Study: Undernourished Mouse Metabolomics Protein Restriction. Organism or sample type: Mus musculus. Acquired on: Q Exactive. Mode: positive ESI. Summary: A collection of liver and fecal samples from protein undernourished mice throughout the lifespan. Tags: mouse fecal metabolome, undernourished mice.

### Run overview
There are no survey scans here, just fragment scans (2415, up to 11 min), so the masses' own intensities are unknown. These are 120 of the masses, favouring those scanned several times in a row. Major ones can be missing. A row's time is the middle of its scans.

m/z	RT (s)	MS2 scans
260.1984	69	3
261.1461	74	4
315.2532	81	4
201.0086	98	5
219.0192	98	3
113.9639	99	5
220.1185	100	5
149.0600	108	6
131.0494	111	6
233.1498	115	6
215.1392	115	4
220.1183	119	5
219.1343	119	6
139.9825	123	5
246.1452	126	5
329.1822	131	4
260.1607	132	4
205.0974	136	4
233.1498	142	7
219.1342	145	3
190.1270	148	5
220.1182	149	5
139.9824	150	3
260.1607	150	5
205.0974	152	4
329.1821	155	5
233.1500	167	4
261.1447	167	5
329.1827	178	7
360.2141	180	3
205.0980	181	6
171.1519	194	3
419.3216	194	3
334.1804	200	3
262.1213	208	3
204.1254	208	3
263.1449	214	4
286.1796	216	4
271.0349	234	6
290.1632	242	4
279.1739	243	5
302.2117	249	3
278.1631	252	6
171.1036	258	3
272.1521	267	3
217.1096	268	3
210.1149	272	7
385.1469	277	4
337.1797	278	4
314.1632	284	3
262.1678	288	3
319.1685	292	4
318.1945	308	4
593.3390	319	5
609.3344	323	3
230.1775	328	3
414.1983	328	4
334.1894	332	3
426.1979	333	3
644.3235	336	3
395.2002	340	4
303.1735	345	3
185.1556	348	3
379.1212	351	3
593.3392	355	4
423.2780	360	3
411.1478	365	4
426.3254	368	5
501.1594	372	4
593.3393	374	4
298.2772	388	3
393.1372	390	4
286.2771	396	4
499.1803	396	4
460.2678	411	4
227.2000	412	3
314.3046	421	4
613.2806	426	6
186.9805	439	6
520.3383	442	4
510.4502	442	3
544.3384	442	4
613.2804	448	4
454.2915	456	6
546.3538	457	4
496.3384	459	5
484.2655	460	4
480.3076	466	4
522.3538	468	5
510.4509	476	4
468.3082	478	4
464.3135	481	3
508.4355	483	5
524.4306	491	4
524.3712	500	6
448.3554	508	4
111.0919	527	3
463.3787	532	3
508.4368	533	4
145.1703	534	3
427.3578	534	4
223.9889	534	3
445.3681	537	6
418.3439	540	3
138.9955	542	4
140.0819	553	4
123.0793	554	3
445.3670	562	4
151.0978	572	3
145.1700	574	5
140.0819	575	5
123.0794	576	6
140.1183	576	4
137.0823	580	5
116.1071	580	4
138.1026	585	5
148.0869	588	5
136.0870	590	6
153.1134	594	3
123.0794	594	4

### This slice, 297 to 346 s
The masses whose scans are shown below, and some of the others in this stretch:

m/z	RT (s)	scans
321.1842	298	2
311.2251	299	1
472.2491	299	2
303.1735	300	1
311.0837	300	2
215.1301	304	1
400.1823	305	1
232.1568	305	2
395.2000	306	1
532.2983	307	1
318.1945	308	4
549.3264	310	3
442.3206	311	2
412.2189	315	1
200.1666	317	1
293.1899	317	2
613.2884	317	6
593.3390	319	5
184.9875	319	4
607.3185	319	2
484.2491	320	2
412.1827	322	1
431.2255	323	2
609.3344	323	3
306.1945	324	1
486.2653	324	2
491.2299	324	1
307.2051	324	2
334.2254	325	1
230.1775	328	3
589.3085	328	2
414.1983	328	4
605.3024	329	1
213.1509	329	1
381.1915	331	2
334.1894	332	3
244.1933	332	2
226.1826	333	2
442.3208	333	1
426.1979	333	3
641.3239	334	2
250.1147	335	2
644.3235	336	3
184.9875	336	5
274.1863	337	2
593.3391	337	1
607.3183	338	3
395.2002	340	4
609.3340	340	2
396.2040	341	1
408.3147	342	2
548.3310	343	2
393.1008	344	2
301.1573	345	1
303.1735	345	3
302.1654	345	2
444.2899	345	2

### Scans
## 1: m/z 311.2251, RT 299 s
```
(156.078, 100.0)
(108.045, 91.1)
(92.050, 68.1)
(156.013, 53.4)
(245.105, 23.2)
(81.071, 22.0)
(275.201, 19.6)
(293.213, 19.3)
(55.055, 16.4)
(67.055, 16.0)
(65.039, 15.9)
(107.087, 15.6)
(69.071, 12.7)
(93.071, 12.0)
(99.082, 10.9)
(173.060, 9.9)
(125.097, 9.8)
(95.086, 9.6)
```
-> Composition C18H31O4+; not identified further. A better scan would help confirm this. Estimated probability 0.91.
Structure candidates, most likely first: 6% 12-(5-ethyloxolan-2-yl)-7,12-dihydroxydodec-9-enoic acid, CCC1CCC(C(O)CC=CCC(O)CCCCCC(=O)O)O1 as [M+H-H2O]+ | 4% Sterebin A, CC(=O)C=CC1C(C)(O)C(O)C(O)C2C(C)(C)CCCC21C as [M+H]+ | 90% not listed
Peak formulas, by exact mass: m/z 55.055 C4H7+ | m/z 65.039 C5H5+ | m/z 67.055 C5H7+ | m/z 69.071 C5H9+ | m/z 81.071 C6H9+ | m/z 93.071 C7H9+ | m/z 95.086 C7H11+ | m/z 99.082 C6H11O+ | m/z 107.087 C8H11+ | m/z 125.097 C8H13O+ | m/z 275.201 C18H27O2+ | m/z 293.213 C18H29O3+

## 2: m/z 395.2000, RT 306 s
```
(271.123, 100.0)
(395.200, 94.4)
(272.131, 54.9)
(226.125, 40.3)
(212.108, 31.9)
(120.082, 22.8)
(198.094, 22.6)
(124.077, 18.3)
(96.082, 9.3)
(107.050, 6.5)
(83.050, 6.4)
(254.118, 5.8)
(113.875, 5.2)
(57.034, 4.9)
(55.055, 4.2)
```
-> Ion formula probably C23H27N2O4+. A better scan would help confirm this. Estimated probability 0.78.
Peak formulas, by exact mass: m/z 55.055 C4H7+ | m/z 57.034 C3H5O+ | m/z 83.050 C5H7O+ | m/z 96.082 C6H10N+ | m/z 107.050 C7H7O+ | m/z 120.082 C8H10N+ | m/z 124.077 C7H10NO+ | m/z 198.094 C13H12NO+ | m/z 212.108 C14H14NO+ | m/z 226.125 C15H16NO+ | m/z 254.118 C16H16NO2+ | m/z 395.200 precursor

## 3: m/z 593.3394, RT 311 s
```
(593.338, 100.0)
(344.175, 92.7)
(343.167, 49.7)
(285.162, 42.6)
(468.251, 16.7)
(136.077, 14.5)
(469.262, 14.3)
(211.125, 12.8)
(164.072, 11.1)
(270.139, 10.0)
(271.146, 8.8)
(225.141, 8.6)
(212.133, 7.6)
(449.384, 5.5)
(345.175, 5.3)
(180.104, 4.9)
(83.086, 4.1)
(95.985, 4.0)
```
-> Ion formula probably C33H45N4O6+. A better scan would help confirm this. Estimated probability 0.56.
Peak formulas, by exact mass: m/z 83.086 C6H11+ | m/z 136.077 C8H10NO+ | m/z 164.072 C9H10NO2+ | m/z 180.104 C10H14NO2+ | m/z 211.125 C14H15N2+ | m/z 344.175 C22H22N3O+ | m/z 469.262 C28H37O6+ | m/z 593.338 precursor

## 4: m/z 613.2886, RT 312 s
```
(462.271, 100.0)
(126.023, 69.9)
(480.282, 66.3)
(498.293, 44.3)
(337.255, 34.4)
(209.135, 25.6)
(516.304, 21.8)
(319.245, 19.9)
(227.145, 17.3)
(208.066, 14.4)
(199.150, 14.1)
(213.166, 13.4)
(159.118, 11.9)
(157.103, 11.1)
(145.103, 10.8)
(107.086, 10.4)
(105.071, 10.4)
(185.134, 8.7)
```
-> Tentatively 3-Sulfocholyltaurine, CC(CCC(=O)NCCS(=O)(=O)O)C1CCC2C3C(O)CC4CC(OS(=O)(=O)O)CCC4(C)C3CC(O)C12C or a related isomer (C26H45NO10S2, [M+NH4]+). Estimated probability 0.52. Class: Steroids and steroid derivatives.
Structure candidates for C26H45NO10S2 [M+NH4]+, most likely first: 26% 3-Sulfocholyltaurine, CC(CCC(=O)NCCS(=O)(=O)O)C1CCC2C3C(O)CC4CC(OS(=O)(=O)O)CCC4(C)C3CC(O)C12C | 16% CC(CCC(=O)NCCS(=O)(=O)O)C1CCC2C3C(OS(=O)(=O)O)CC4CC(O)CCC4(C)C3CC(O)C12C | 58% not listed
Peak formulas, by exact mass: m/z 105.071 C8H9+ | m/z 107.086 C8H11+ | m/z 126.023 C2H8NO3S+ | m/z 145.103 C11H13+ | m/z 159.118 C12H15+ | m/z 208.066 C7H14NO4S+ | m/z 498.293 C23H48NO6S2+

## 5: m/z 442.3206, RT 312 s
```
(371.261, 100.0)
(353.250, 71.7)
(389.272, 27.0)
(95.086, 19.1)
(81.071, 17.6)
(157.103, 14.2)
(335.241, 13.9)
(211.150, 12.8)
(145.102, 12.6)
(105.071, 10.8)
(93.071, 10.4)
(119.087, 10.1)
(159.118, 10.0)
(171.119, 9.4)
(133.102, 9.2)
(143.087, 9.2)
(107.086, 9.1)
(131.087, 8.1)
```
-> Ion formula probably C24H44NO6+. Another ion of the same compound would help confirm this. Estimated probability 0.72.
Peak formulas, by exact mass: m/z 81.071 C6H9+ | m/z 93.071 C7H9+ | m/z 95.086 C7H11+ | m/z 105.071 C8H9+ | m/z 107.086 C8H11+ | m/z 119.087 C9H11+ | m/z 131.087 C10H11+ | m/z 133.102 C10H13+ | m/z 143.087 C11H11+ | m/z 145.102 C11H13+ | m/z 157.103 C12H13+ | m/z 159.118 C12H15+ | m/z 171.119 C13H15+ | m/z 211.150 C16H19+ | m/z 335.241 C17H35O6+ | m/z 353.250 C24H33O2+ | m/z 371.261 C24H35O3+ | m/z 389.272 C24H37O4+

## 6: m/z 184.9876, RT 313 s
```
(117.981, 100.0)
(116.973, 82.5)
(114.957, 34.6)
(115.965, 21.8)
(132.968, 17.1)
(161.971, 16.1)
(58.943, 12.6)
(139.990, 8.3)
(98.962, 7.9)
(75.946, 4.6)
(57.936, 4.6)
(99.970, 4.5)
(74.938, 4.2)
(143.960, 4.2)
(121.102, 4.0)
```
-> Likely inorganic or metal-containing ion. Estimated probability 0.80.

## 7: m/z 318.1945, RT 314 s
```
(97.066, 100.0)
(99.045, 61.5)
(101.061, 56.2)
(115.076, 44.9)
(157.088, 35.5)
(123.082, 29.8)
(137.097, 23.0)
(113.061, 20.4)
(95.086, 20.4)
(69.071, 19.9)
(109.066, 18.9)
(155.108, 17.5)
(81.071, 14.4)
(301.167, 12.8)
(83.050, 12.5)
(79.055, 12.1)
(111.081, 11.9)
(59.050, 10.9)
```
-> Ion formula probably C15H28NO6+. A better scan would help confirm this. Estimated probability 0.76.
Peak formulas, by exact mass: m/z 59.050 C3H7O+ | m/z 69.071 C5H9+ | m/z 79.055 C6H7+ | m/z 81.071 C6H9+ | m/z 83.050 C5H7O+ | m/z 95.086 C7H11+ | m/z 97.066 C6H9O+ | m/z 99.045 C5H7O2+ | m/z 101.061 C5H9O2+ | m/z 109.066 C7H9O+ | m/z 111.081 C7H11O+ | m/z 113.061 C6H9O2+ | m/z 115.076 C6H11O2+ | m/z 123.082 C8H11O+ | m/z 137.097 C9H13O+ | m/z 155.108 C9H15O2+ | m/z 157.088 C8H13O3+ | m/z 301.167 C15H25O6+

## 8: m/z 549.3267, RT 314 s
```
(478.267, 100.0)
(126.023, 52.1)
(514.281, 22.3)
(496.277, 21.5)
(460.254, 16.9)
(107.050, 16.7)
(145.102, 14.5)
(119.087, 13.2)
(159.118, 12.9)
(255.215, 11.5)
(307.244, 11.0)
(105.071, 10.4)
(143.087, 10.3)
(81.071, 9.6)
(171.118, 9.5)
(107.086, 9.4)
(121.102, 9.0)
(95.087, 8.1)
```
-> Ion formula probably C26H49N2O8S+. A better scan would help confirm this. Estimated probability 0.78.
Peak formulas, by exact mass: m/z 81.071 C6H9+ | m/z 95.087 C7H11+ | m/z 105.071 C8H9+ | m/z 107.050 C7H7O+ | m/z 107.086 C8H11+ | m/z 119.087 C9H11+ | m/z 121.102 C9H13+ | m/z 126.023 C2H8NO3S+ | m/z 143.087 C11H11+ | m/z 145.102 C11H13+ | m/z 159.118 C12H15+ | m/z 255.215 C16H31S+ | m/z 460.254 C26H38NO4S+ | m/z 478.267 C26H40NO5S+ | m/z 496.277 C26H42NO6S+ | m/z 514.281 C26H44NO7S+

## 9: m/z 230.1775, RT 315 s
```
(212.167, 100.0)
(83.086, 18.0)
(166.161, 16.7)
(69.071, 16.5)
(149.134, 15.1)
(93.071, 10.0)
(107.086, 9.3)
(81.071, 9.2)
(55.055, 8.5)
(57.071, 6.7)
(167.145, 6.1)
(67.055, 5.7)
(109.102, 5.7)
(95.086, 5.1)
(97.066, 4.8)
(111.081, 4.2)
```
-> Ion formula probably C12H24NO3+. A better scan would help confirm this. Estimated probability 0.60.
Peak formulas, by exact mass: m/z 55.055 C4H7+ | m/z 57.071 C4H9+ | m/z 67.055 C5H7+ | m/z 69.071 C5H9+ | m/z 81.071 C6H9+ | m/z 83.086 C6H11+ | m/z 93.071 C7H9+ | m/z 95.086 C7H11+ | m/z 97.066 C6H9O+ | m/z 107.086 C8H11+ | m/z 109.102 C8H13+ | m/z 111.081 C7H11O+ | m/z 149.134 C11H17+ | m/z 166.161 C11H20N+ | m/z 167.145 C11H19O+ | m/z 212.167 C12H22NO2+

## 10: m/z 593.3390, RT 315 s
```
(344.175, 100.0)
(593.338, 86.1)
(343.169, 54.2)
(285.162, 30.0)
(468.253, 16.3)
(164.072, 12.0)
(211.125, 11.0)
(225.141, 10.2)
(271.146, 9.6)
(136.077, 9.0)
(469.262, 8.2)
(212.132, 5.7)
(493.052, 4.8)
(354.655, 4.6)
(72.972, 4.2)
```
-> Ion formula probably C33H45N4O6+. A better scan would help confirm this. Estimated probability 0.61.
Peak formulas, by exact mass: m/z 136.077 C8H10NO+ | m/z 164.072 C9H10NO2+ | m/z 211.125 C14H15N2+ | m/z 225.141 C15H17N2+ | m/z 344.175 C22H22N3O+ | m/z 469.262 C28H37O6+ | m/z 593.338 precursor

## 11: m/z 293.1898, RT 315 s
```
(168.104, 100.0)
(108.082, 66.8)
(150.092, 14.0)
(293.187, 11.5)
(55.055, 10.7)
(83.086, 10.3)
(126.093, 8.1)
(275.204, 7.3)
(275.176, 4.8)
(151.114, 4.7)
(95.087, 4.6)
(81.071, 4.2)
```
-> Ion formula probably C21H25O+. May be an in-source fragment. Some main peaks are unassigned, so the spectrum may be mixed.

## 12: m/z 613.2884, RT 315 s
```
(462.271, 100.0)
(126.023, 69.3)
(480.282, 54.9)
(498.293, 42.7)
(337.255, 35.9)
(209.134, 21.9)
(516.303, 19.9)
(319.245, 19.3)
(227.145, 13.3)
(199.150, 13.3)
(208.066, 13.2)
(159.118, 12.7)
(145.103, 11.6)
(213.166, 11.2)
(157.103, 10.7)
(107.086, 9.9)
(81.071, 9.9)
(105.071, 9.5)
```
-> Tentatively 3-Sulfocholyltaurine, CC(CCC(=O)NCCS(=O)(=O)O)C1CCC2C3C(O)CC4CC(OS(=O)(=O)O)CCC4(C)C3CC(O)C12C or a related isomer (C26H45NO10S2, [M+NH4]+). Estimated probability 0.52. Class: Steroids and steroid derivatives.
Structure candidates for C26H45NO10S2 [M+NH4]+, most likely first: 26% 3-Sulfocholyltaurine, CC(CCC(=O)NCCS(=O)(=O)O)C1CCC2C3C(O)CC4CC(OS(=O)(=O)O)CCC4(C)C3CC(O)C12C | 16% CC(CCC(=O)NCCS(=O)(=O)O)C1CCC2C3C(OS(=O)(=O)O)CC4CC(O)CCC4(C)C3CC(O)C12C | 58% not listed
Peak formulas, by exact mass: m/z 81.071 C6H9+ | m/z 105.071 C8H9+ | m/z 107.086 C8H11+ | m/z 126.023 C2H8NO3S+ | m/z 145.103 C11H13+ | m/z 208.066 C7H14NO4S+ | m/z 498.293 C23H48NO6S2+

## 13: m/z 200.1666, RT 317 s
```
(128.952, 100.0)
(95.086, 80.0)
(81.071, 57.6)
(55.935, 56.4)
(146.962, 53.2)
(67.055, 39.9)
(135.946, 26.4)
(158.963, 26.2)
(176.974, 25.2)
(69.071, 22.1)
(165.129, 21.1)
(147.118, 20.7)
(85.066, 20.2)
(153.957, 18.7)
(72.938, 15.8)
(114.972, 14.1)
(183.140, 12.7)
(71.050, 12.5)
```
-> Ion formula probably C11H22NO2+. A better scan would help confirm this. Some main peaks are unassigned, so the spectrum may be mixed.

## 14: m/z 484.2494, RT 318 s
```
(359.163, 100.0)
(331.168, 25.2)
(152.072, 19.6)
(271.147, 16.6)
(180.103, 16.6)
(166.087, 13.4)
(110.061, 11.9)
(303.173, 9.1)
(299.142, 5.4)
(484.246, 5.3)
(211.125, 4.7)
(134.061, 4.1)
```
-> C26H34N3O6+; most likely C26H33N3O6 as [M+H]+. No structure assigned. Estimated probability 0.88. Class: Tetrapyrroles and derivatives.
Peak formulas, by exact mass: m/z 110.061 C6H8NO+ | m/z 134.061 C8H8NO+ | m/z 152.072 C8H10NO2+ | m/z 166.087 C9H12NO2+ | m/z 180.103 C10H14NO2+ | m/z 211.125 C14H15N2+ | m/z 299.142 C17H19N2O3+ | m/z 484.246 precursor

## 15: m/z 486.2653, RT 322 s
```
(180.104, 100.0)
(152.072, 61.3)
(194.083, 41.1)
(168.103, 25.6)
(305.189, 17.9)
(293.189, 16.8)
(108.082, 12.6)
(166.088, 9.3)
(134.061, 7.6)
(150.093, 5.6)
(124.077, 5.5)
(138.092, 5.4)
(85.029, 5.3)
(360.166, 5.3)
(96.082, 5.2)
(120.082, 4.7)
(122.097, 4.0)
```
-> Ion formula probably C26H36N3O6+. A better scan would help confirm this. Estimated probability 0.58.
Peak formulas, by exact mass: m/z 85.029 C4H5O2+ | m/z 96.082 C6H10N+ | m/z 108.082 C7H10N+ | m/z 120.082 C8H10N+ | m/z 122.097 C8H12N+ | m/z 124.077 C7H10NO+ | m/z 134.061 C8H8NO+ | m/z 138.092 C8H12NO+ | m/z 150.093 C9H12NO+ | m/z 152.072 C8H10NO2+ | m/z 166.088 C9H12NO2+ | m/z 168.103 C9H14NO2+ | m/z 180.104 C10H14NO2+ | m/z 194.083 C10H12NO3+

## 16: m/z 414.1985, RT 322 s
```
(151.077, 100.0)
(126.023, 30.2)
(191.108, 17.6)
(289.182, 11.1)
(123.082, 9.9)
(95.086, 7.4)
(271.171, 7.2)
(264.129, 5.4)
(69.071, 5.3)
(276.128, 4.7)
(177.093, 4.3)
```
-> C20H32NO6S+; most likely C20H31NO6S as [M+H]+. No structure assigned. A better scan would help confirm this. Estimated probability 0.84.
Structure candidates for C20H31NO6S [M+H]+, most likely first: 17% Cc1c(O)cc2c(c1C)OC(C)(CCCC(C)C(=O)NCCS(=O)(=O)O)CC2 (in silico) | 83% not listed
Peak formulas, by exact mass: m/z 69.071 C5H9+ | m/z 95.086 C7H11+ | m/z 123.082 C8H11O+ | m/z 126.023 C2H8NO3S+ | m/z 151.077 C9H11O2+ | m/z 264.129 C11H22NO4S+ | m/z 276.128 C12H22NO4S+

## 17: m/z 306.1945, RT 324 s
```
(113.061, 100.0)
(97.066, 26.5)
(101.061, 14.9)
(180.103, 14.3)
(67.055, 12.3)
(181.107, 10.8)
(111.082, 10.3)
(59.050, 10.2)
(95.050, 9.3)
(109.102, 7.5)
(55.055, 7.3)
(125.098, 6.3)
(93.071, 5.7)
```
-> Ion formula probably C14H28NO6+. Estimated probability 0.59.
Peak formulas, by exact mass: m/z 55.055 C4H7+ | m/z 59.050 C3H7O+ | m/z 67.055 C5H7+ | m/z 93.071 C7H9+ | m/z 95.050 C6H7O+ | m/z 97.066 C6H9O+ | m/z 101.061 C5H9O2+ | m/z 109.102 C8H13+ | m/z 111.082 C7H11O+ | m/z 113.061 C6H9O2+ | m/z 125.098 C8H13O+ | m/z 181.107 C7H17O5+

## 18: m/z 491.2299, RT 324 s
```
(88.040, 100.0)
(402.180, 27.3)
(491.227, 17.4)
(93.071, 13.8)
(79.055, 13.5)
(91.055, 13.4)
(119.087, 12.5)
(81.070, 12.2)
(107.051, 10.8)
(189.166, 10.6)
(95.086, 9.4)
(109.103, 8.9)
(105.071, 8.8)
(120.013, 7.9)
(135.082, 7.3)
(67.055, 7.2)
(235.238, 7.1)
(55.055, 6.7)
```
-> Ion formula probably C22H39N2O6S2+. A better scan would help confirm this. Estimated probability 0.63.
Peak formulas, by exact mass: m/z 55.055 C4H7+ | m/z 67.055 C5H7+ | m/z 79.055 C6H7+ | m/z 81.070 C6H9+ | m/z 88.040 C3H6NO2+ | m/z 91.055 C7H7+ | m/z 93.071 C7H9+ | m/z 95.086 C7H11+ | m/z 105.071 C8H9+ | m/z 107.051 C7H7O+ | m/z 109.103 C8H13+ | m/z 119.087 C9H11+ | m/z 120.013 C3H6NO2S+ | m/z 135.082 C9H11O+ | m/z 491.227 precursor

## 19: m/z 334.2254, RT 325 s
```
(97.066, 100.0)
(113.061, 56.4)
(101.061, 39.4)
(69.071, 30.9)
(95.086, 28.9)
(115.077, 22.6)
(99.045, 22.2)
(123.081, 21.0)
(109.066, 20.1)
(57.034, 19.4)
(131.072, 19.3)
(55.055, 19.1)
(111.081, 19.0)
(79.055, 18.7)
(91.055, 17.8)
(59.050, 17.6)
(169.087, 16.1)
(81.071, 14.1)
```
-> C16H32NO6+; most likely C16H28O6 as [M+NH4]+. No structure assigned. Estimated probability 0.87.
Peak formulas, by exact mass: m/z 55.055 C4H7+ | m/z 57.034 C3H5O+ | m/z 59.050 C3H7O+ | m/z 69.071 C5H9+ | m/z 79.055 C6H7+ | m/z 81.071 C6H9+ | m/z 91.055 C7H7+ | m/z 95.086 C7H11+ | m/z 97.066 C6H9O+ | m/z 99.045 C5H7O2+ | m/z 101.061 C5H9O2+ | m/z 109.066 C7H9O+ | m/z 111.081 C7H11O+ | m/z 113.061 C6H9O2+ | m/z 115.077 C6H11O2+ | m/z 123.081 C8H11O+ | m/z 131.072 C6H11O3+ | m/z 169.087 C9H13O3+

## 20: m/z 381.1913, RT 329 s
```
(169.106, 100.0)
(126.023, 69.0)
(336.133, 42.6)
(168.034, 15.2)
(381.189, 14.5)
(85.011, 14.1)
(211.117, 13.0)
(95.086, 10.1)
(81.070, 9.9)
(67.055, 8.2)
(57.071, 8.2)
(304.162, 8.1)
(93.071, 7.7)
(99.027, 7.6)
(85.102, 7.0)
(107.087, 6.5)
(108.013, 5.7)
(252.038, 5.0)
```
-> Ion formula probably C18H30NaO7+. Another ion of the same compound would help confirm this. Some main peaks are unassigned, so the spectrum may be mixed.

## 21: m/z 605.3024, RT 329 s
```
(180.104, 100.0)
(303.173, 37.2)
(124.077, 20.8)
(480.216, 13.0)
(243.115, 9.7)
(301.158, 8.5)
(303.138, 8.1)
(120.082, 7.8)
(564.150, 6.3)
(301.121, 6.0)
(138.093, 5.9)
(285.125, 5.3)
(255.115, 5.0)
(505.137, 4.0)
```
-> C33H41N4O7+; most likely C33H40N4O7 as [M+H]+. No structure assigned. A better scan would help confirm this. Estimated probability 0.75.
Peak formulas, by exact mass: m/z 120.082 C8H10N+ | m/z 124.077 C7H10NO+ | m/z 138.093 C8H12NO+ | m/z 180.104 C10H14NO2+ | m/z 303.138 C21H19O2+

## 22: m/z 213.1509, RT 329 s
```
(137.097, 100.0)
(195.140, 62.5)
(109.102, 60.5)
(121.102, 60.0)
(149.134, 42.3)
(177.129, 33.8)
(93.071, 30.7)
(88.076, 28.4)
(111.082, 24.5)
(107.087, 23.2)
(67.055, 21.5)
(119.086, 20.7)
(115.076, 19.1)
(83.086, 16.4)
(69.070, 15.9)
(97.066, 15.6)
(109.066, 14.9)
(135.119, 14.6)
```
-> Ion formula probably C12H21O3+. A better scan would help confirm this. Estimated probability 0.78.
Peak formulas, by exact mass: m/z 67.055 C5H7+ | m/z 69.070 C5H9+ | m/z 83.086 C6H11+ | m/z 93.071 C7H9+ | m/z 97.066 C6H9O+ | m/z 107.087 C8H11+ | m/z 109.066 C7H9O+ | m/z 109.102 C8H13+ | m/z 111.082 C7H11O+ | m/z 115.076 C6H11O2+ | m/z 119.086 C9H11+ | m/z 121.102 C9H13+ | m/z 135.119 C10H15+ | m/z 137.097 C9H13O+ | m/z 149.134 C11H17+ | m/z 177.129 C12H17O+ | m/z 195.140 C12H19O2+

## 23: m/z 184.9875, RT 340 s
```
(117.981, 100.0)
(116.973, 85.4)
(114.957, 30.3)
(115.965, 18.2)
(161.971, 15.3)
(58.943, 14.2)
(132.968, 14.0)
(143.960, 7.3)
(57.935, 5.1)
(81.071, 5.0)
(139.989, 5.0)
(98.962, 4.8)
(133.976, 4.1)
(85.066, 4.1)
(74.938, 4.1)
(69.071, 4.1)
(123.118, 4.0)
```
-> Likely inorganic or metal-containing ion. Estimated probability 0.80.

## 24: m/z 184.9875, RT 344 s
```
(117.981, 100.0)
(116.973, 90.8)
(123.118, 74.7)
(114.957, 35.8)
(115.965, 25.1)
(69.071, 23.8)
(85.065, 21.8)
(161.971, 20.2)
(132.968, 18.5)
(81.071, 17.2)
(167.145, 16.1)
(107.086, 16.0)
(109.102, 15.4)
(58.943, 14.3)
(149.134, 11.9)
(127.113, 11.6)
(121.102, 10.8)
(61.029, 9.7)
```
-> Likely inorganic or metal-containing ion. A better scan would help confirm this. Estimated probability 0.78.

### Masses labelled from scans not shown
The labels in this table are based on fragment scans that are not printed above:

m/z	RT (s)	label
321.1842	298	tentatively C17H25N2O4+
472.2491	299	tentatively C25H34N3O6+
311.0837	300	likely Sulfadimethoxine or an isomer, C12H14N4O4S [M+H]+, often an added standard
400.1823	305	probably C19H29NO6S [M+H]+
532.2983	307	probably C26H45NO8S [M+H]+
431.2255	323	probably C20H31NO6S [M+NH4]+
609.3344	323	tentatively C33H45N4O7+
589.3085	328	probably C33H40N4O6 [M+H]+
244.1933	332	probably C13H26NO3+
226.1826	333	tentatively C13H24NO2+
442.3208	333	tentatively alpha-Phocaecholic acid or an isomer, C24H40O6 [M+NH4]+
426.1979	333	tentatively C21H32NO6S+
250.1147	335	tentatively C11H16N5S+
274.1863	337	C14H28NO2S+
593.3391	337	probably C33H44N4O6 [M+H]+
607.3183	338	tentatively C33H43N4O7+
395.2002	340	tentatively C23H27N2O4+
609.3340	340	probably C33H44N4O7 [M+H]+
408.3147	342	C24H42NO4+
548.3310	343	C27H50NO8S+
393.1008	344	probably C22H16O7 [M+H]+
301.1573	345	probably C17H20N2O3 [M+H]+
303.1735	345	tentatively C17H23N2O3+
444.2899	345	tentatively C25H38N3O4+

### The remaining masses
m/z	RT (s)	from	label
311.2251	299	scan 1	probably C18H31O4+
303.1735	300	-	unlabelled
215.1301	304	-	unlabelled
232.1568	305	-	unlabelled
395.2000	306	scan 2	tentatively C23H27N2O4+
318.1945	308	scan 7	tentatively C15H28NO6+
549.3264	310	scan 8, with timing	probably [M+NH4]+ of the molecule that gives 532.2983 (C26H45NO8S)
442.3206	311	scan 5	tentatively C24H44NO6+
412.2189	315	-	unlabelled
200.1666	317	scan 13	tentatively C11H22NO2+ (the spectrum may be mixed)
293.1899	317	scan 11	tentatively C21H25O+ (the spectrum may be mixed)
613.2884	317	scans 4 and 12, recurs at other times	tentatively 3-Sulfocholyltaurine or an isomer, C26H45NO10S2 [M+NH4]+ (perhaps background, or a peak's tail)
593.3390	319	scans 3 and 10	tentatively C33H45N4O6+
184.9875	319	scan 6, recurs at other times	probably an inorganic or metal-containing ion (perhaps background, or a peak's tail)
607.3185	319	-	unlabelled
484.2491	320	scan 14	probably C26H33N3O6 [M+H]+
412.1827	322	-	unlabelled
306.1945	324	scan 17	tentatively C14H28NO6+
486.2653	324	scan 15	tentatively C26H36N3O6+
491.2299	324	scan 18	tentatively C22H39N2O6S2+
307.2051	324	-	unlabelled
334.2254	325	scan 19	probably C16H28O6 [M+NH4]+
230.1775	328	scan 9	tentatively C12H24NO3+
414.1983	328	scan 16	probably C20H31NO6S [M+H]+
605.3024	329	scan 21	probably C33H40N4O7 [M+H]+
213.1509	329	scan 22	tentatively C12H21O3+
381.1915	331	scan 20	tentatively C18H30NaO7+ (the spectrum may be mixed)
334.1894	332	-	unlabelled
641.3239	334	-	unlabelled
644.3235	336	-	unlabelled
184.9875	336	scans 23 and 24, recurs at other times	probably an inorganic or metal-containing ion (perhaps background, or a peak's tail)
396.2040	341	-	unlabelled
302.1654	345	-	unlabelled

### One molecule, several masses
- At 307 s, 2 masses probably come from one molecule, C26H45NO8S: 532.2983 [M+H]+ and 549.3264 [M+NH4]+.